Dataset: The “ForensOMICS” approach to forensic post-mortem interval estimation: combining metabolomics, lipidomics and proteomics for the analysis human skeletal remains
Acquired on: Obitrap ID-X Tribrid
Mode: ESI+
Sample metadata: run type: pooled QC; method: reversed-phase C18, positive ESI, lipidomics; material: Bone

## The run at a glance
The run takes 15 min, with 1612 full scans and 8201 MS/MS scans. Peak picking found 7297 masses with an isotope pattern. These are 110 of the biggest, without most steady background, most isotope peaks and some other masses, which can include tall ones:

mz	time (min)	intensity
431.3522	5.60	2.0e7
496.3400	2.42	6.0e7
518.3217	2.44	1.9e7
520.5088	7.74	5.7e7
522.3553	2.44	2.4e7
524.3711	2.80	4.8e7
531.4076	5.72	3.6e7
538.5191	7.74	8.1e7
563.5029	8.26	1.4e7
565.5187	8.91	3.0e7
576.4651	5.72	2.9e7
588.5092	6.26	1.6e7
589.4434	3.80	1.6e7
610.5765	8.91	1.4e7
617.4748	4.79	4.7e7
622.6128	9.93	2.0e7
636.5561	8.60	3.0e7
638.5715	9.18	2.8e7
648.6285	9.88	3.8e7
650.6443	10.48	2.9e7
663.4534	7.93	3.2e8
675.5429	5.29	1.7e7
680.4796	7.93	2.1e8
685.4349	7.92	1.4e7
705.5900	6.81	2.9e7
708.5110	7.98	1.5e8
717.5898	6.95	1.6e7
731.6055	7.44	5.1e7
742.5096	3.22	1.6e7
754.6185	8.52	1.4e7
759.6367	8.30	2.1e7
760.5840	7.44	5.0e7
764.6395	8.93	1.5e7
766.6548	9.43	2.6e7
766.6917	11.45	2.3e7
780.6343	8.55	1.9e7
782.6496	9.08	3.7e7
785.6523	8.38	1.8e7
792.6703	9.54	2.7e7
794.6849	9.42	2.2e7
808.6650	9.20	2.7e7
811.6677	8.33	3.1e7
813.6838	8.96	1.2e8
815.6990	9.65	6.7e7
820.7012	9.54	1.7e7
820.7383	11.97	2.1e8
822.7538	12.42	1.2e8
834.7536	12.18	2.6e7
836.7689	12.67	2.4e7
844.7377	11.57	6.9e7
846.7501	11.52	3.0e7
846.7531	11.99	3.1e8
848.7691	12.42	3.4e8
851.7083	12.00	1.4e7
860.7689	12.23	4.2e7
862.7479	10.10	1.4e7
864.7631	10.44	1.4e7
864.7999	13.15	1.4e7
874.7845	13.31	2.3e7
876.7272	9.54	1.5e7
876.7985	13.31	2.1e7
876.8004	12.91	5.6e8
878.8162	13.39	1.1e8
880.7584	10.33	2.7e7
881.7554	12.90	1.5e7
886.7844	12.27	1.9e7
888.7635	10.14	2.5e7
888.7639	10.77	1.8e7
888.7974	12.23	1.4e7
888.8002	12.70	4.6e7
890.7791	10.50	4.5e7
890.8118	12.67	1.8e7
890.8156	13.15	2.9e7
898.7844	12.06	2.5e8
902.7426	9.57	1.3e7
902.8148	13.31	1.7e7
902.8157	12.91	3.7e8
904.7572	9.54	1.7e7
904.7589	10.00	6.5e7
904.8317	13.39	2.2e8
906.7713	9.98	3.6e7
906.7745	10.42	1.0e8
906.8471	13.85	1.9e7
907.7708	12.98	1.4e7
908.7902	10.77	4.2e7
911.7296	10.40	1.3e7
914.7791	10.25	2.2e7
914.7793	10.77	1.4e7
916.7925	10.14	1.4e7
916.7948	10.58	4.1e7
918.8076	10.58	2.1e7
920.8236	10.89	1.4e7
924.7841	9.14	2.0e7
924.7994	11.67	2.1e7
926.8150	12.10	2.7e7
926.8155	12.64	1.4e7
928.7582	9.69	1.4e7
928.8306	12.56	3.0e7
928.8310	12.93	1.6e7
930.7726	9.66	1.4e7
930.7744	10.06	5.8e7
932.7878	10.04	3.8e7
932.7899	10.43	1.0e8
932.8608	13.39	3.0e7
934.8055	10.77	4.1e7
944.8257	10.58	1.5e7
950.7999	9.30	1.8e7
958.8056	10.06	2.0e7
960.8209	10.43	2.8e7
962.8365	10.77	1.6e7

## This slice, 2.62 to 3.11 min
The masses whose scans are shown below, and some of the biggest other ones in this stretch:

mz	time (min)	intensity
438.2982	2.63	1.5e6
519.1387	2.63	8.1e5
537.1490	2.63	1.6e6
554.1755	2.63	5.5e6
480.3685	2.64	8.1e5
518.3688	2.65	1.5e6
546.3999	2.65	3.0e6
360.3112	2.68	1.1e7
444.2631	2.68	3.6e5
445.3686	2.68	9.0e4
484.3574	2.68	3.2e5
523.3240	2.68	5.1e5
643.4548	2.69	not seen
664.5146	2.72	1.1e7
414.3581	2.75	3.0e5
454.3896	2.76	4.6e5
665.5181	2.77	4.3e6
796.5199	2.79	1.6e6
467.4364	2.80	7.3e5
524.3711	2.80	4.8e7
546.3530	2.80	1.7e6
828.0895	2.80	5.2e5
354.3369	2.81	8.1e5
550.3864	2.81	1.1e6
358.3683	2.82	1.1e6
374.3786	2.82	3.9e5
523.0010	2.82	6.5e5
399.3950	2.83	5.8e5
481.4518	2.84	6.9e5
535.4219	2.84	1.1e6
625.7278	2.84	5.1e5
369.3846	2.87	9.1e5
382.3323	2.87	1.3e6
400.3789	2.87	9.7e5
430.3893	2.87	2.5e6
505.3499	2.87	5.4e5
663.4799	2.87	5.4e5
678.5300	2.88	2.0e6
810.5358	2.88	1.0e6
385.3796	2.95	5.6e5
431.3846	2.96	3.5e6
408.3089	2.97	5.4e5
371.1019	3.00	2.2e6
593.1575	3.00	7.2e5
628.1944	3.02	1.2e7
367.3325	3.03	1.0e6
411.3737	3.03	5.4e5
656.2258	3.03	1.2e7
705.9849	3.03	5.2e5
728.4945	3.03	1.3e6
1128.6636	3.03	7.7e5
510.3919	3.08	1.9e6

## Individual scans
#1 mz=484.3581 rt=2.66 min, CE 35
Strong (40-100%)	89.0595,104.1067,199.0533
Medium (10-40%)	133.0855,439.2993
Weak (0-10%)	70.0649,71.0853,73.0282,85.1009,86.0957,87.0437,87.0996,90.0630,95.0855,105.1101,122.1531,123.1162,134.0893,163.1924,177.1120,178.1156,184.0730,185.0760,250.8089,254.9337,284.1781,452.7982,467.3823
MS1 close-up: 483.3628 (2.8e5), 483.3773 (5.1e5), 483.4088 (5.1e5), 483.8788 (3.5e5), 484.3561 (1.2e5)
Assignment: Small ions: 123.1162 C9H15+, 104.1067 C5H14NO+, 95.0855 C7H11+, 89.0595 C4H9O2+, 87.0437 C4H7O2+, 86.0957 C5H12N+, 85.1009 C6H13+, 73.0282 C3H5O2+, 71.0853 C5H11+, 70.0649 C4H8N+. Possible markers: 104.1067 (choline), 89.0595 (polyethylene glycol unit). No confident formula. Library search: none. The spectrum may be mixed.

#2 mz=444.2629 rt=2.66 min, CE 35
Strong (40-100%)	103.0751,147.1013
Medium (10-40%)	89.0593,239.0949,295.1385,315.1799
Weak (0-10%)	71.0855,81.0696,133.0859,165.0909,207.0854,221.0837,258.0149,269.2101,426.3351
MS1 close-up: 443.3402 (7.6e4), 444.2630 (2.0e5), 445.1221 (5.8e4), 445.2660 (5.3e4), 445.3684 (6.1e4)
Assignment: Small ions: 147.1013 C7H15O3+, 103.0751 C5H11O2+, 89.0593 C4H9O2+, 81.0696 C6H9+, 71.0855 C5H11+. Formula candidates: C19H44NO6P2+ 0.31. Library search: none.

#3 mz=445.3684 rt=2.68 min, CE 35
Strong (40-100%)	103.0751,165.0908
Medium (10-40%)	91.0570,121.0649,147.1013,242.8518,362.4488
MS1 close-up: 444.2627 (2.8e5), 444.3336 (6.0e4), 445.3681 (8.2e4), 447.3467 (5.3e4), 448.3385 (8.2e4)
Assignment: Ion formula C29H49O3+; adduct and structure open. A better scan would help confirm this.
Ranked candidates for C29H48O3 [M+H]+:
Cc1c(C)c2c(c(C)c1O)CC(=O)C(C)(CCCC(C)CCCC(C)CCCC(C)C)O2 (8%)
Cc1c(C)c2c(c(C)c1O)CCC(C)(CCCC(C)CCCC(C)CCCC1(C)CO1)O2 (in silico) (6%)
Cc1c(C)c2c(c(C)c1O)CCC(C)(CCCC(C)CCCC(C)CCC1OC1(C)C)O2 (in silico) (3%)
none of these (83%)
Assigned peaks:
165.0908 = C10H13O2+
147.1013 = C7H15O3+
121.0649 = C8H9O+
103.0751 = C5H11O2+

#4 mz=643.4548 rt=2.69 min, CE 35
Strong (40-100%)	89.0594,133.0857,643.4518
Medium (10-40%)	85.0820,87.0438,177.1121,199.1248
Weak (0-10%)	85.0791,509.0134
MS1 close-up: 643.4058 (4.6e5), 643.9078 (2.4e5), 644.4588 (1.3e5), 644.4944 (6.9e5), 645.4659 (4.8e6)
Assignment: Small ions: 89.0594 C4H9O2+, 87.0438 C4H7O2+. Possible markers: 89.0594 (polyethylene glycol unit). Formula candidates: C32H68O10P+ 0.21. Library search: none.

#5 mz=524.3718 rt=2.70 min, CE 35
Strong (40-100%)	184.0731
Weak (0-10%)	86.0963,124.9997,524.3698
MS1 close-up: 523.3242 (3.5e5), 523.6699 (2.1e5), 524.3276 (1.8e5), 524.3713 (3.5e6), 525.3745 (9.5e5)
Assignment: Ion formula C26H55NO7P+; adduct and structure open. Likely class: Glycerophospholipids.
Assigned peaks:
524.3698 = C26H55NO7P+ precursor
184.0731 = C5H15NO4P+
124.9997 = C2H6O4P+
86.0963 = C5H12N+

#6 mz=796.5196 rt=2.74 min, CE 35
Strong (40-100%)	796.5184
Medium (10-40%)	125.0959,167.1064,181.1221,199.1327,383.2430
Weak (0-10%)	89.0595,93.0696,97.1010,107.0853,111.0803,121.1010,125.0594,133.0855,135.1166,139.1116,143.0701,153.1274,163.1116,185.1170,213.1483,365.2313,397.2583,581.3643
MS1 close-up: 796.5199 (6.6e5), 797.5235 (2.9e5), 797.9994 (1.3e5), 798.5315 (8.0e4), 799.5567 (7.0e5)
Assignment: C43H70O12, [M+NH4]+: Trinactin or an isomer (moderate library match). CCC1CC2CCC(O2)C(C)C(=O)OC(CC)CC2CCC(O2)C(C)C(=O)OC(CC)CC2CCC(O2)C(C)C(=O)OC(C)CC2CCC(O2)C(C)C(=O)O1.
Assigned peaks:
796.5184 = C43H74NO12+ precursor
397.2583 = C22H37O6+
383.2430 = C21H35O6+
365.2313 = C21H33O5+
199.1327 = C11H19O3+
185.1170 = C10H17O3+
181.1221 = C11H17O2+
167.1064 = C10H15O2+
163.1116 = C11H15O+
153.1274 = C10H17O+
143.0701 = C7H11O3+
135.1166 = C10H15+
125.0959 = C8H13O+
121.1010 = C9H13+
111.0803 = C7H11O+
107.0853 = C8H11+
93.0696 = C7H9+

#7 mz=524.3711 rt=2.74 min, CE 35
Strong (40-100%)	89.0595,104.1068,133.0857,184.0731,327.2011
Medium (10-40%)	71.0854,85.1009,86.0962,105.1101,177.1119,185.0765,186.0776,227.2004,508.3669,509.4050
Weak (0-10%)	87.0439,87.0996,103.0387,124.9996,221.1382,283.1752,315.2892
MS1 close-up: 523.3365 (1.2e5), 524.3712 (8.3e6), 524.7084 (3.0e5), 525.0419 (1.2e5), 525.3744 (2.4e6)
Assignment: Lipid: LPC 18:0 (C26H54NO7P, [M+H]+).
Assigned peaks:
315.2892 = C19H39O3+
227.2004 = C14H27O2+
184.0731 = C5H15NO4P+
124.9996 = C2H6O4P+
104.1068 = C5H14NO+
103.0387 = C4H7O3+
87.0439 = C4H7O2+
86.0962 = C5H12N+
85.1009 = C6H13+
71.0854 = C5H11+

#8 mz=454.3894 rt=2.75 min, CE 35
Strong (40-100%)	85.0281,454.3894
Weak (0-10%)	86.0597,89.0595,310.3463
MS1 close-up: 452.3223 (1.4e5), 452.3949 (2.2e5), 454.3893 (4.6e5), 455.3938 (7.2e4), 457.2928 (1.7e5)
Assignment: Ion formula C27H52NO4+; adduct and structure open.
Assigned peaks:
454.3894 = C27H52NO4+ precursor
310.3463 = C21H44N+ loss of C6H8O4
86.0597 = C4H8NO+
85.0281 = C4H5O2+

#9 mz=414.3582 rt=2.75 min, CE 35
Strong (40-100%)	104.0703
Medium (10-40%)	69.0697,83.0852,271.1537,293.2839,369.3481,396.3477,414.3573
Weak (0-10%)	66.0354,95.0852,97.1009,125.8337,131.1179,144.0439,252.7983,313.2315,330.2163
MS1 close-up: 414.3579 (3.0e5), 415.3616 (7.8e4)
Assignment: Ion formula C24H48NO4+; adduct and structure open.
Assigned peaks:
414.3573 = C24H48NO4+ precursor
396.3477 = C24H46NO3+ loss of H2O
293.2839 = C20H37O+ loss of C4H11NO3
104.0703 = C4H10NO2+
97.1009 = C7H13+
95.0852 = C7H11+
83.0852 = C6H11+
69.0697 = C5H9+

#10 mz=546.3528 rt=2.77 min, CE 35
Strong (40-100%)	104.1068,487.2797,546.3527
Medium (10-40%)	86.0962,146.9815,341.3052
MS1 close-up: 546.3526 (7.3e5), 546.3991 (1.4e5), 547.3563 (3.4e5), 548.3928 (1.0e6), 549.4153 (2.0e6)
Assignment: Comes out with scan 7, and together they fit one molecule, C26H54NO7P, as [M+H]+ there and [M+Na]+ here. C26H54NO7P, seen as [M+Na]+: LPC 18:0.
Assigned peaks:
546.3527 = C26H54NNaO7P+ precursor
487.2797 = C23H45NaO7P+ loss of C3H9N
341.3052 = C21H41O3+
146.9815 = C2H5NaO4P+
104.1068 = C5H14NO+
86.0962 = C5H12N+

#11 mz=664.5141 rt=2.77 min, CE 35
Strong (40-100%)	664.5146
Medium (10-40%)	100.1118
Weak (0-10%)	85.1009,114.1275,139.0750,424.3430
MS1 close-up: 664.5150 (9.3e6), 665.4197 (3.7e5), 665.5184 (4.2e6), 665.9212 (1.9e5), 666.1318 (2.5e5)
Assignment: Ion formula C39H70NO7+; adduct and structure open.
Assigned peaks:
664.5146 = C39H70NO7+ precursor
424.3430 = C25H46NO4+
139.0750 = C8H11O2+
114.1275 = C7H16N+
100.1118 = C6H14N+
85.1009 = C6H13+

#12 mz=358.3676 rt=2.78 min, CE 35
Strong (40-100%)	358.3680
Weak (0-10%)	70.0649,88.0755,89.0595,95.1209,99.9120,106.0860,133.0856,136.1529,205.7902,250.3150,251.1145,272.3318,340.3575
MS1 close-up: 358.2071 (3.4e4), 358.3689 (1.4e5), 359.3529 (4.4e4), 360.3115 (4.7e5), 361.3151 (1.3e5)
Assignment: Ion formula C22H48NO2+; adduct and structure open.
Assigned peaks:
358.3680 = C22H48NO2+ precursor
340.3575 = C22H46NO+ loss of H2O
106.0860 = C4H12NO2+
88.0755 = C4H10NO+
70.0649 = C4H8N+

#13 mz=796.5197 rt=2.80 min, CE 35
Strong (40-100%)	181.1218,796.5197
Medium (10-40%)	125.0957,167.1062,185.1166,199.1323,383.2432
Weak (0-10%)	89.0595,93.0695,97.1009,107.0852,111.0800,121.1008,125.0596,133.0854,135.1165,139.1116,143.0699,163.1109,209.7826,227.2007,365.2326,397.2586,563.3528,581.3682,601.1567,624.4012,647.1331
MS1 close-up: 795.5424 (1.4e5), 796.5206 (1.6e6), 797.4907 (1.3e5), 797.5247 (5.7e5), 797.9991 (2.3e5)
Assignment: Putatively Trinactin (C43H70O12, [M+NH4]+): O1C(=O)C(C)C2CCC(CC(CC)OC(=O)C(C)C3CCC(CC(C)OC(=O)C(C)C4CCC(CC(CC)OC(=O)C(C)C5CCC(CC1CC)O5)O4)O3)O2.
Assigned peaks:
796.5197 = C43H74NO12+ precursor
397.2586 = C22H37O6+
383.2432 = C21H35O6+
365.2326 = C21H33O5+
199.1323 = C11H19O3+
185.1166 = C10H17O3+
181.1218 = C11H17O2+
167.1062 = C10H15O2+
163.1109 = C11H15O+
143.0699 = C7H11O3+
135.1165 = C10H15+
125.0957 = C8H13O+
121.1008 = C9H13+
111.0800 = C7H11O+
107.0852 = C8H11+
93.0695 = C7H9+

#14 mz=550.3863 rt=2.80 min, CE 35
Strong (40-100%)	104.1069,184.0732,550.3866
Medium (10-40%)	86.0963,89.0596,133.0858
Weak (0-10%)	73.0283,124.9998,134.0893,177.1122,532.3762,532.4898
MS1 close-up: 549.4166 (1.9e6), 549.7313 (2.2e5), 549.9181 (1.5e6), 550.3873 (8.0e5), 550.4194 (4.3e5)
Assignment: Lipid LPC 20:1 (C28H56NO7P, [M+H]+); chains and positions are not fixed.
Assigned peaks:
550.3866 = C28H57NO7P+ precursor
532.3762 = C28H55NO6P+ loss of H2O
184.0732 = C5H15NO4P+
124.9998 = C2H6O4P+
104.1069 = C5H14NO+
86.0963 = C5H12N+
73.0283 = C3H5O2+

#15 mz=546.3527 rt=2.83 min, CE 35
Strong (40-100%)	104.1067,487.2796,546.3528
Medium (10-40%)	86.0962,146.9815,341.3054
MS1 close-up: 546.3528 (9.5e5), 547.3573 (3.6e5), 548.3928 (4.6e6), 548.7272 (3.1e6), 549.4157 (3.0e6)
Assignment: Appears at about the same time as scan 7, and together they fit one molecule, C26H54NO7P, as [M+H]+ there and [M+Na]+ here. C26H54NO7P, seen as [M+Na]+: LPC 18:0.
Assigned peaks:
546.3528 = C26H54NNaO7P+ precursor
487.2796 = C23H45NaO7P+ loss of C3H9N
341.3054 = C21H41O3+
146.9815 = C2H5NaO4P+
104.1067 = C5H14NO+
86.0962 = C5H12N+

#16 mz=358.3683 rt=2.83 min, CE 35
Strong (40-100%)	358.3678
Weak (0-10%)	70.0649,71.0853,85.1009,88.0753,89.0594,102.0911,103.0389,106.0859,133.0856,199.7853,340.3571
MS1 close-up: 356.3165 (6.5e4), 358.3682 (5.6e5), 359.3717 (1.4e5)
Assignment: Ion formula C22H48NO2+; adduct and structure open.
Assigned peaks:
358.3678 = C22H48NO2+ precursor
340.3571 = C22H46NO+ loss of H2O
85.1009 = C6H13+
71.0853 = C5H11+

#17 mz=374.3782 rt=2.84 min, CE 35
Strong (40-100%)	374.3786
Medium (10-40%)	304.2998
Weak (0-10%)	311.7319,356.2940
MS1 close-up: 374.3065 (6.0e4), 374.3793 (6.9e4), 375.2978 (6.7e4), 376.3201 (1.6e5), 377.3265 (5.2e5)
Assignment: Ion formula C26H48N+; adduct and structure open.
Ranked candidates for C26H48N [M]+:
3,5-dioctyl-1-pentylpyridin-1-ium, CCCCCCCCc1cc(CCCCCCCC)c[n+](CCCCC)c1 (12%)
3,4-dioctyl-1-pentylpyridin-1-ium, CCCCCCCCc1cc[n+](CCCCC)cc1CCCCCCCC (4%)
4-hexadecyl-1-pentylpyridin-1-ium, CCCCCCCCCCCCCCCCc1cc[n+](CCCCC)cc1 (4%)
none of these (80%)
Assigned peaks:
374.3786 = C26H48N+ precursor
304.2998 = C21H38N+ loss of C5H10

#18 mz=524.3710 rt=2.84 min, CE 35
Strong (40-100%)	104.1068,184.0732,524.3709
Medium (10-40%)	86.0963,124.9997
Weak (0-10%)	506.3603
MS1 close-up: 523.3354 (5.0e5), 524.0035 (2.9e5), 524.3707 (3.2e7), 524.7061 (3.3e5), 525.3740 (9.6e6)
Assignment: Level 3: LPC 18:0 | C26H54NO7P | [M+H]+.
Assigned peaks:
524.3709 = C26H55NO7P+ precursor
506.3603 = C26H53NO6P+ loss of H2O
184.0732 = C5H15NO4P+
124.9997 = C2H6O4P+
104.1068 = C5H14NO+
86.0963 = C5H12N+

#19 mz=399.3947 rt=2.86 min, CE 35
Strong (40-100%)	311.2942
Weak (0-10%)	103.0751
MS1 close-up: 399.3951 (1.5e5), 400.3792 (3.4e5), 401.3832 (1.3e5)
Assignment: Tentative composition C24H51N2O2+. Another ion of the same compound would help confirm this.
Assigned peaks:
311.2942 = C20H39O2+ loss of C4H12N2
103.0751 = C5H11O2+

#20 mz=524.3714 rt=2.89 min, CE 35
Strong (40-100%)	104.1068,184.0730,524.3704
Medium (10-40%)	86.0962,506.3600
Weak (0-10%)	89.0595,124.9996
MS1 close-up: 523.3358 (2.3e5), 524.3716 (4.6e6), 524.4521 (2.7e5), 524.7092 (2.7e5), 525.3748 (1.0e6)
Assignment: Level 3: LPC 18:0 | C26H54NO7P | [M+H]+.
Assigned peaks:
524.3704 = C26H55NO7P+ precursor
506.3600 = C26H53NO6P+ loss of H2O
184.0730 = C5H15NO4P+
124.9996 = C2H6O4P+
104.1068 = C5H14NO+
86.0962 = C5H12N+

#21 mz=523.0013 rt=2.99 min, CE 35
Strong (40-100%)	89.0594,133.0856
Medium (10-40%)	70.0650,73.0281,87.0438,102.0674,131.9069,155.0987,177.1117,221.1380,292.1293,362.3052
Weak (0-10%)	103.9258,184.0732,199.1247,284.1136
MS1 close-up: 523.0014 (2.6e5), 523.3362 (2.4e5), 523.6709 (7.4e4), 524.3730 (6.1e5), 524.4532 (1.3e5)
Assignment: Small ions: 89.0594 C4H9O2+, 87.0438 C4H7O2+, 73.0281 C3H5O2+, 70.0650 C4H8N+. Possible markers: 89.0594 (polyethylene glycol unit), 70.0650 (proline immonium). No confident formula. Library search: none.

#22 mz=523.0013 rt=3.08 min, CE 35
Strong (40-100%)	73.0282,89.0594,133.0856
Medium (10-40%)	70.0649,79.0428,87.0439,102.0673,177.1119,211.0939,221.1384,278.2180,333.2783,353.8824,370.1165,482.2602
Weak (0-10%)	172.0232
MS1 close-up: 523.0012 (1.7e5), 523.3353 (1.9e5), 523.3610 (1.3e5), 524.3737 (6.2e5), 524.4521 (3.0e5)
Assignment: Small ions: 89.0594 C4H9O2+, 87.0439 C4H7O2+, 73.0282 C3H5O2+, 70.0649 C4H8N+. Possible markers: 89.0594 (polyethylene glycol unit), 70.0649 (proline immonium). No confident formula. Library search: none. The spectrum may be mixed.

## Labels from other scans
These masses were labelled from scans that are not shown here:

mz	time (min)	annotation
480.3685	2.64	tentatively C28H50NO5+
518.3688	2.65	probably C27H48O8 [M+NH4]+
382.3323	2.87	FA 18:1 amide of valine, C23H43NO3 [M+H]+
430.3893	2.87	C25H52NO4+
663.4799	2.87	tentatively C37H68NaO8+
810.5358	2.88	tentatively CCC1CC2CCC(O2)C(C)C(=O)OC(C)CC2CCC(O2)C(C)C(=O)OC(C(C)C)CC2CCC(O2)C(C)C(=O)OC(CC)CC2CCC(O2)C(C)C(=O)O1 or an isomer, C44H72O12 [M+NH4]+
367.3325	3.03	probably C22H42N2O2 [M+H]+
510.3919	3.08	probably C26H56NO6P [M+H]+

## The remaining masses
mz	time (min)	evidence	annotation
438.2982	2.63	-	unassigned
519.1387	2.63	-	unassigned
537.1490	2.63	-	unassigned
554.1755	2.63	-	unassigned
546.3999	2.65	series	likely a PEG-type polymer or detergent, one of a series 44.026 Da apart in neutral mass
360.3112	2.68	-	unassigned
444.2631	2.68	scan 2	unassigned
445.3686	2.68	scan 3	probably C29H49O3+
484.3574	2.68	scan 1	unassigned
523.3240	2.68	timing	probably [M+Na]+ of the molecule that gives 518.3688 (C27H48O8)
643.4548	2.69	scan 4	unassigned
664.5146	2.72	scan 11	C39H70NO7+
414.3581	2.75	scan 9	C24H48NO4+
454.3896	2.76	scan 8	C27H52NO4+
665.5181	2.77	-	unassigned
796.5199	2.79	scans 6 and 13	putatively Trinactin, C43H70O12 [M+NH4]+
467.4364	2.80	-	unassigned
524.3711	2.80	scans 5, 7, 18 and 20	LPC 18:0, C26H54NO7P [M+H]+
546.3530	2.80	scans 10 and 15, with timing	probably [M+Na]+ of the molecule that gives 524.3711 (LPC 18:0)
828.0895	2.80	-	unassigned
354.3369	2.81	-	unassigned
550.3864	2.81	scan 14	LPC 20:1, C28H56NO7P [M+H]+
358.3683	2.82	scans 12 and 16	C22H48NO2+
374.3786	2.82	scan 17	C26H48N+
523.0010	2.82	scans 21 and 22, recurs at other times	unassigned (perhaps background, or a peak's tail)
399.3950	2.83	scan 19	tentatively C24H51N2O2+
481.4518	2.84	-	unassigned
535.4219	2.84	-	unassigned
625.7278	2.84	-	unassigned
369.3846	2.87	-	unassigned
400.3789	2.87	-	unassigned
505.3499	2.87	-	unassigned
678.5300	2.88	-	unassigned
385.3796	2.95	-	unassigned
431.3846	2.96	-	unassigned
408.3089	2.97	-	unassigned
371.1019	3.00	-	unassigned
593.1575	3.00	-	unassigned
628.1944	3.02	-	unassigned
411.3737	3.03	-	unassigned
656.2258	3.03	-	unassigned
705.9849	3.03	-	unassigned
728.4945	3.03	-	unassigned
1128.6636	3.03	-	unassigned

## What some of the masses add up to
- At 2.65 min, 2 masses probably come from one molecule, C27H48O8: 518.3688 [M+NH4]+ and 523.3240 [M+Na]+.
- At 2.80 min, 2 masses probably come from one molecule, LPC 18:0 (C26H54NO7P): 524.3711 [M+H]+ and 546.3530 [M+Na]+.